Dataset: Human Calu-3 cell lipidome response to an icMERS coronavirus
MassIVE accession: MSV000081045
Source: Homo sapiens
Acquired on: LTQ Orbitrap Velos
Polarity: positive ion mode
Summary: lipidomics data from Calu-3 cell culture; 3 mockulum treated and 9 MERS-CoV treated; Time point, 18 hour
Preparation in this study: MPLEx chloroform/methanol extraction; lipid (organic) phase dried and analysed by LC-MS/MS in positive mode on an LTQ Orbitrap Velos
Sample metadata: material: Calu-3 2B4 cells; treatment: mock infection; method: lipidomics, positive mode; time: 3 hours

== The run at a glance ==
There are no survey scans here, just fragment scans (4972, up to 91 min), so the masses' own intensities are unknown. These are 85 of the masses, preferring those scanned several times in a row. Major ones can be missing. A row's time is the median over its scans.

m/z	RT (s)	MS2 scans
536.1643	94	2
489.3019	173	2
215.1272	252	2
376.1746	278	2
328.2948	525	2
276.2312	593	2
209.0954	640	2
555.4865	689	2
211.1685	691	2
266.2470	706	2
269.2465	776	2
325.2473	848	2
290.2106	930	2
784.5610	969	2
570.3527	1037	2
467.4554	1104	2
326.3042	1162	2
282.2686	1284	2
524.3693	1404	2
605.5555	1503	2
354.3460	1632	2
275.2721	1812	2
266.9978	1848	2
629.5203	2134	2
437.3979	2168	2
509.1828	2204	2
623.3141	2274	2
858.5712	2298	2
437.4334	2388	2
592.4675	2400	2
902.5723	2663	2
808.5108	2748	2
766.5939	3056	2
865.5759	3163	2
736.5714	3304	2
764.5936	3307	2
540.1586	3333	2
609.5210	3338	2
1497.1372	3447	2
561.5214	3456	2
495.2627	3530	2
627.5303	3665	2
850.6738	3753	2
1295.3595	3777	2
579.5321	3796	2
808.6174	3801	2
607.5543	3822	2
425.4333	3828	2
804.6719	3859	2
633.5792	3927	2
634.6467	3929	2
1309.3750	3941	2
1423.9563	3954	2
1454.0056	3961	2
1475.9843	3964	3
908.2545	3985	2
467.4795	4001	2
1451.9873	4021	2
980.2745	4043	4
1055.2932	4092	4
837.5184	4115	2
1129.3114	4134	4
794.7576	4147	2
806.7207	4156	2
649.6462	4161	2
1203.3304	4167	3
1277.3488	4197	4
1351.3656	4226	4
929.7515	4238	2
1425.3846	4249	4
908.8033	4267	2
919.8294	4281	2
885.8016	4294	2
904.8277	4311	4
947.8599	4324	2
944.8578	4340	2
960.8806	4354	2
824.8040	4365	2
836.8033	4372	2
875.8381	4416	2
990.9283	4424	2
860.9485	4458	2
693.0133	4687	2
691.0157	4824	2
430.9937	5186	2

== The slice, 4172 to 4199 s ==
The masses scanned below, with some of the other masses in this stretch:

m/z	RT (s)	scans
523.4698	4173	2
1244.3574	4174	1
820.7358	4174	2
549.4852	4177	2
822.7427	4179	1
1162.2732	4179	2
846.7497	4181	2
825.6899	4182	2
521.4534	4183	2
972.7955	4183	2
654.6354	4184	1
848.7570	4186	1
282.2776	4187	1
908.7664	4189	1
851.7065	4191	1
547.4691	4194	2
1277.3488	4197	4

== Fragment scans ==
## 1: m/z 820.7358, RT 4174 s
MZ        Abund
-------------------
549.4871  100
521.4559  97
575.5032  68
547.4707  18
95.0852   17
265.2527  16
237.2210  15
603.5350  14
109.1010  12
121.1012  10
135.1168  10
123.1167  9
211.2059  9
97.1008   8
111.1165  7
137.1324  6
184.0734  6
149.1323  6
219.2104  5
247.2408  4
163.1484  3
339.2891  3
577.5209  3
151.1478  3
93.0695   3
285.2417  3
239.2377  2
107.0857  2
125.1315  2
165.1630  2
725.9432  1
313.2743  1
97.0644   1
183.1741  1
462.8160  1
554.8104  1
[M+NH4]+ of TG 48:2, C51H94O6 (rule-based lipid annotation).
Assigned peaks: 603.5350 C39H71O4+ | 575.5032 C37H67O4+ | 549.4871 C35H65O4+ | 547.4707 C35H63O4+ | 521.4559 C33H61O4+ | 265.2527 C18H33O+ | 237.2210 C16H29O+ | 219.2104 C16H27+ | 211.2059 C14H27O+ | 149.1323 C11H17+ | 137.1324 C10H17+ | 135.1168 C10H15+ | 123.1167 C9H15+ | 121.1012 C9H13+ | 111.1165 C8H15+ | 109.1010 C8H13+ | 97.1008 C7H13+ | 95.0852 C7H11+

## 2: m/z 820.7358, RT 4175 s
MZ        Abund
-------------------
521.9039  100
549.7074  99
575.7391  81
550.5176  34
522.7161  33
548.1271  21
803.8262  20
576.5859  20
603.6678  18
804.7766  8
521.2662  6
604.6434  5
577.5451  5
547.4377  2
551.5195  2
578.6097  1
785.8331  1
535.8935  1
Tentative composition C51H98NO6+.

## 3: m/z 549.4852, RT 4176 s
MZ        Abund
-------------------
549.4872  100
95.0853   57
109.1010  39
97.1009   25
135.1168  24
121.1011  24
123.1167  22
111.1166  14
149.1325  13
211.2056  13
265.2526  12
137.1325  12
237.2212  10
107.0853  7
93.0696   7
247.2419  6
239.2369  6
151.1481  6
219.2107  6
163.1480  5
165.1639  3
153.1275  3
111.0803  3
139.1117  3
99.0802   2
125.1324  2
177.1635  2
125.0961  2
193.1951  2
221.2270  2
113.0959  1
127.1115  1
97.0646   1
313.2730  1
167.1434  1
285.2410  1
The ion is C35H65O4+. Class: Glycerolipids.
Assigned peaks: 549.4872 C35H65O4+ precursor | 265.2526 C18H33O+ | 247.2419 C18H31+ | 239.2369 C16H31O+ | 237.2212 C16H29O+ | 219.2107 C16H27+ | 211.2056 C14H27O+ | 165.1639 C12H21+ | 163.1480 C12H19+ | 153.1275 C10H17O+ | 151.1481 C11H19+ | 149.1325 C11H17+ | 139.1117 C9H15O+ | 137.1325 C10H17+ | 135.1168 C10H15+ | 123.1167 C9H15+ | 121.1011 C9H13+ | 111.1166 C8H15+ | 111.0803 C7H11O+ | 109.1010 C8H13+ | 107.0853 C8H11+ | 97.1009 C7H13+ | 95.0853 C7H11+ | 93.0696 C7H9+

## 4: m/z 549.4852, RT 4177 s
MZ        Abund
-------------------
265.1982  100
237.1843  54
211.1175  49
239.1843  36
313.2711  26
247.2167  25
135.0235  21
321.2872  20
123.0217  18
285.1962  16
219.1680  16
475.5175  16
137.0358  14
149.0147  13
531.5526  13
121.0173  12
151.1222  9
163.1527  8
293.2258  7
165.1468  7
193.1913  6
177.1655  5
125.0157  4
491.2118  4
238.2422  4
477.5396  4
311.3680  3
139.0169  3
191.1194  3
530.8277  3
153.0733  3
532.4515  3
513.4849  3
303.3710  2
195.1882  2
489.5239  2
Tentative composition C35H65O4+.

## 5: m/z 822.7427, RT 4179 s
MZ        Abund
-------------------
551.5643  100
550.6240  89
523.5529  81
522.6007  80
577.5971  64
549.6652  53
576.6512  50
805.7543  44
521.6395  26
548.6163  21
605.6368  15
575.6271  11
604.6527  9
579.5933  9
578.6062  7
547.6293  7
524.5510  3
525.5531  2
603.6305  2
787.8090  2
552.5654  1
Tentative composition C51H98NO6+. What was isolated is the M+2 isotope of that ion.

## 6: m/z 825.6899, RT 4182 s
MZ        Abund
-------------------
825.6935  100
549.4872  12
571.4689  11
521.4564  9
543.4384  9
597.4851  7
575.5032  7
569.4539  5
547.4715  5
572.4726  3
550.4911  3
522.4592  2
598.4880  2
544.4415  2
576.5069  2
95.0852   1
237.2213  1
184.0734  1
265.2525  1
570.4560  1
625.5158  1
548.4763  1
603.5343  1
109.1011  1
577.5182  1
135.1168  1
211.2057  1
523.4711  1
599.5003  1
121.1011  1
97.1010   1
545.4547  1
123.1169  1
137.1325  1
C51H94NaO6+; most likely C51H94O6 as [M+Na]+. No structure assigned.
Assigned peaks: 825.6935 C51H94NaO6+ precursor | 625.5158 C39H70NaO4+ | 599.5003 C37H68NaO4+ | 597.4851 C37H66NaO4+ | 571.4689 C35H64NaO4+ | 569.4539 C35H62NaO4+ | 521.4564 C33H61O4+ | 265.2525 C18H33O+ | 237.2213 C16H29O+ | 211.2057 C14H27O+ | 137.1325 C10H17+ | 135.1168 C10H15+ | 123.1169 C9H15+ | 121.1011 C9H13+ | 109.1011 C8H13+ | 97.1010 C7H13+ | 95.0852 C7H11+

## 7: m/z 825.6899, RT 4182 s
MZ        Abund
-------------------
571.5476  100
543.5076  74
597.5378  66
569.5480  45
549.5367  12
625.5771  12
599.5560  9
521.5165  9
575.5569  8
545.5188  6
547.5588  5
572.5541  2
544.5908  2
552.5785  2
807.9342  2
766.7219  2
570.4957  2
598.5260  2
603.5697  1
The ion is C51H94NaO6+. A better scan would help confirm this.

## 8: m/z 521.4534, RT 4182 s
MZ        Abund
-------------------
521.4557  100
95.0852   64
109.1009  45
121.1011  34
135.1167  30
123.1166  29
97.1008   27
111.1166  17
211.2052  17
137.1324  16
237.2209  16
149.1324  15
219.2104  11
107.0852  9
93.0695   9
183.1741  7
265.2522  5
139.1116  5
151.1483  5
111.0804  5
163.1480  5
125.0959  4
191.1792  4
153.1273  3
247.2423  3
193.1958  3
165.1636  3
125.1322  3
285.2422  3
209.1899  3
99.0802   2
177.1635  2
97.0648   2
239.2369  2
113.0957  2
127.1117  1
The ion is C33H61O4+.
Assigned peaks: 521.4557 C33H61O4+ precursor | 285.2422 C17H33O3+ | 265.2522 C18H33O+ | 247.2423 C18H31+ | 237.2209 C16H29O+ | 219.2104 C16H27+ | 211.2052 C14H27O+ | 193.1958 C14H25+ | 191.1792 C14H23+ | 183.1741 C12H23O+ | 165.1636 C12H21+ | 163.1480 C12H19+ | 153.1273 C10H17O+ | 151.1483 C11H19+ | 149.1324 C11H17+ | 139.1116 C9H15O+ | 137.1324 C10H17+ | 135.1167 C10H15+ | 125.1322 C9H17+ | 125.0959 C8H13O+ | 123.1166 C9H15+ | 121.1011 C9H13+ | 111.1166 C8H15+ | 111.0804 C7H11O+ | 109.1009 C8H13+ | 107.0852 C8H11+ | 97.1008 C7H13+ | 95.0852 C7H11+ | 93.0695 C7H9+

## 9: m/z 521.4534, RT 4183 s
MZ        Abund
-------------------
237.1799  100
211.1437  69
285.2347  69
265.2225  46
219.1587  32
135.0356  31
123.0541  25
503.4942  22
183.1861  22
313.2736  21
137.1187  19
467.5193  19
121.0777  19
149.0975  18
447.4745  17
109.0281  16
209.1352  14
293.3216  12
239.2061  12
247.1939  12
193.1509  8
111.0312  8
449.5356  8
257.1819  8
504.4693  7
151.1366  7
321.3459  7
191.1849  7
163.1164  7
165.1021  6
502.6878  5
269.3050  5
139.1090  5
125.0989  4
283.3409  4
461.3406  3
The ion is C33H61O4+. A better scan would help confirm this. Some main peaks are unassigned, so the spectrum may be mixed.

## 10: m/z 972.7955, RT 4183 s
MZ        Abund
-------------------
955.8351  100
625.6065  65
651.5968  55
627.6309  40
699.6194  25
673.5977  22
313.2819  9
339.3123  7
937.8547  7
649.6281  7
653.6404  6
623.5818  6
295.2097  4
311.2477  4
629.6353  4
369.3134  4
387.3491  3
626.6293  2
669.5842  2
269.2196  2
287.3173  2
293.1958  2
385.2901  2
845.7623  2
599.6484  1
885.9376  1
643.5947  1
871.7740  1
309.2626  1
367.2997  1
Tentative composition C63H106NO6+. A better scan would help confirm this.

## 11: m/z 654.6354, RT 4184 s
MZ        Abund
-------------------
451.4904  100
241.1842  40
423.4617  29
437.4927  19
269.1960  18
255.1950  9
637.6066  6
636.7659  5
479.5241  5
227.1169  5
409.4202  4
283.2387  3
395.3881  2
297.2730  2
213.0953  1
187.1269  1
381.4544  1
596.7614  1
Tentative composition C41H84NO4+. A better scan would help confirm this.

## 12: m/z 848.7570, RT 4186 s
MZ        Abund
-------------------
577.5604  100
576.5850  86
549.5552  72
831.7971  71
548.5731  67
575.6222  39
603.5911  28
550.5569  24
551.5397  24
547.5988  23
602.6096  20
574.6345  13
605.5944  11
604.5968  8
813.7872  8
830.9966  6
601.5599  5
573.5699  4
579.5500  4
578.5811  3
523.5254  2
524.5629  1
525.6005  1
The ion is C53H100NO6+. What was isolated is the M+2 isotope of that ion.

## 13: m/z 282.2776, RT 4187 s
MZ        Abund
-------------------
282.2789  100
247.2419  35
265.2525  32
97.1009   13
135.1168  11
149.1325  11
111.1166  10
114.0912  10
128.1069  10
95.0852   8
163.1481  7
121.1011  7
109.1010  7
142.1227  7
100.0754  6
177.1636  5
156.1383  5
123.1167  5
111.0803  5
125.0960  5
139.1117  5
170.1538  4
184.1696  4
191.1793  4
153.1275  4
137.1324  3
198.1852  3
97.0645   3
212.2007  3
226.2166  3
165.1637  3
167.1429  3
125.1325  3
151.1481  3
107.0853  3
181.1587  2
A weak lead: FA 18:1 amide, C18H35NO, [M+H]+.
Assigned peaks: 282.2789 C18H36NO+ precursor | 265.2525 C18H33O+ (NH3 lost) | 247.2419 C18H31+ (H2O + NH3 lost) | 226.2166 C14H28NO+ (C4H8 lost) | 212.2007 C13H26NO+ (C5H10 lost) | 198.1852 C12H24NO+ (C6H12 lost) | 184.1696 C11H22NO+ (C7H14 lost) | 181.1587 C12H21O+ (C6H15N lost) | 170.1538 C10H20NO+ (C8H16 lost) | 167.1429 C11H19O+ (C7H17N lost) | 165.1637 C12H21+ (C6H15NO lost) | 156.1383 C9H18NO+ (C9H18 lost) | 153.1275 C10H17O+ (C8H19N lost) | 151.1481 C11H19+ (C7H17NO lost) | 149.1325 C11H17+ | 142.1227 C8H16NO+ (C10H20 lost) | 139.1117 C9H15O+ (C9H21N lost) | 137.1324 C10H17+ (C8H19NO lost) | 135.1168 C10H15+ | 128.1069 C7H14NO+ (C11H22 lost) | 125.1325 C9H17+ (C9H19NO lost) | 125.0960 C8H13O+ (C10H23N lost) | 123.1167 C9H15+ (C9H21NO lost) | 121.1011 C9H13+ | 114.0912 C6H12NO+ (C12H24 lost) | 111.1166 C8H15+ (C10H21NO lost) | 111.0803 C7H11O+ (C11H25N lost) | 109.1010 C8H13+ (C10H23NO lost) | 107.0853 C8H11+ | 100.0754 C5H10NO+ (C13H26 lost) | 97.1009 C7H13+ (C11H23NO lost) | 97.0645 C6H9O+ (C12H27N lost) | 95.0852 C7H11+ (C11H25NO lost)

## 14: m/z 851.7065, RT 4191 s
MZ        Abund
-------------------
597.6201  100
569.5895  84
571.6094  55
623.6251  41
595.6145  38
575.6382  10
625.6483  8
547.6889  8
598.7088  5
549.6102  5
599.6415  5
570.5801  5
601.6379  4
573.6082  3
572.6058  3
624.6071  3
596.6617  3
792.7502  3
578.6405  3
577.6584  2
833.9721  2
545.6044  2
Tentative composition C53H96NaO6+. A better scan would help confirm this.

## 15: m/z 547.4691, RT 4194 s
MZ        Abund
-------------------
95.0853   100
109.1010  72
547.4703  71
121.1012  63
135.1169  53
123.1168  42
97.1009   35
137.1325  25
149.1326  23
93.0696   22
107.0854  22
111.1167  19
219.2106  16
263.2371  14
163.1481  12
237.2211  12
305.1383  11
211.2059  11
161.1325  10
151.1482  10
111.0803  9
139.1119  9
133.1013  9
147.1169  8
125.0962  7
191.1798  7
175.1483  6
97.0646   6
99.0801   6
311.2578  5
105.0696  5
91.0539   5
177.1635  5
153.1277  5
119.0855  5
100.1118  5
The ion is C35H63O4+.
Assigned peaks: 547.4703 C35H63O4+ precursor | 311.2578 C19H35O3+ | 263.2371 C18H31O+ | 237.2211 C16H29O+ | 219.2106 C16H27+ | 211.2059 C14H27O+ | 191.1798 C14H23+ | 177.1635 C13H21+ | 175.1483 C13H19+ | 163.1481 C12H19+ | 161.1325 C12H17+ | 153.1277 C10H17O+ | 151.1482 C11H19+ | 149.1326 C11H17+ | 147.1169 C11H15+ | 139.1119 C9H15O+ | 137.1325 C10H17+ | 135.1169 C10H15+ | 133.1013 C10H13+ | 125.0962 C8H13O+ | 123.1168 C9H15+ | 121.1012 C9H13+ | 119.0855 C9H11+ | 111.1167 C8H15+ | 111.0803 C7H11O+ | 109.1010 C8H13+ | 107.0854 C8H11+ | 105.0696 C8H9+ | 99.0801 C6H11O+ | 97.1009 C7H13+ | 97.0646 C6H9O+ | 95.0853 C7H11+ | 93.0696 C7H9+ | 91.0539 C7H7+

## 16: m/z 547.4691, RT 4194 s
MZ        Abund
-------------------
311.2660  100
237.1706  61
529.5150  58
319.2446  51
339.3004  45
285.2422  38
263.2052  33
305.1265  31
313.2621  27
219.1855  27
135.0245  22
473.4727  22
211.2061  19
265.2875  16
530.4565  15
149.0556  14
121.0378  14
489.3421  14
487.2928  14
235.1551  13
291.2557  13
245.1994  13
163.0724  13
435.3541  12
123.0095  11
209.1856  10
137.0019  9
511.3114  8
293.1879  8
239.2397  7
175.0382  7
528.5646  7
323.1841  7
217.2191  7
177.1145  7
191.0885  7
The ion is C35H63O4+. A better scan would help confirm this. Some main peaks are unassigned, so the spectrum may be mixed.

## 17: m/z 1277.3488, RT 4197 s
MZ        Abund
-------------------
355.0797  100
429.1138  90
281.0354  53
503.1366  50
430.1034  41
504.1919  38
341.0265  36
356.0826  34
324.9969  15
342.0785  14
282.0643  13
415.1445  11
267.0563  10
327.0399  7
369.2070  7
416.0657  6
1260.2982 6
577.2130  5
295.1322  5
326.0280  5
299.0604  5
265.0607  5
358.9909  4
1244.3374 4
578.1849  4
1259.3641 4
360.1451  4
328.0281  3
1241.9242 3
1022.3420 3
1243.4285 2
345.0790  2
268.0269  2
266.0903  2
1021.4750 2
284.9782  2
Likely siloxane background ion. A better scan would help confirm this.

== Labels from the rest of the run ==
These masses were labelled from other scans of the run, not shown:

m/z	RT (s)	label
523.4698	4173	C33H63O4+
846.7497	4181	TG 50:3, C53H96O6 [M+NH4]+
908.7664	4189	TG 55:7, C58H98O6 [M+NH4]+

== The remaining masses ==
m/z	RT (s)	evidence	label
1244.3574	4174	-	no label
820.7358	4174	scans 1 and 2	TG 48:2, C51H94O6 [M+NH4]+
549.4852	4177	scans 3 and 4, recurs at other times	C35H65O4+ (perhaps background, or a peak's tail)
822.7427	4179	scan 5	perhaps an isotope peak of C51H98NO6+
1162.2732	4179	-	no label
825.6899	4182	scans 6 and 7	probably C51H94O6 [M+Na]+
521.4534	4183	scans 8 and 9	C33H61O4+
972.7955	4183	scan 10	tentatively C63H106NO6+
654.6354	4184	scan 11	tentatively C41H84NO4+
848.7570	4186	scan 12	perhaps an isotope peak of C53H100NO6+
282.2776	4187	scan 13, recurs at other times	tentatively FA 18:1 amide, C18H35NO [M+H]+, usually a lab contaminant (perhaps background, or a peak's tail)
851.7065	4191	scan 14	tentatively C53H96NaO6+
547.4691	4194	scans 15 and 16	C35H63O4+
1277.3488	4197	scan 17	probably a siloxane background ion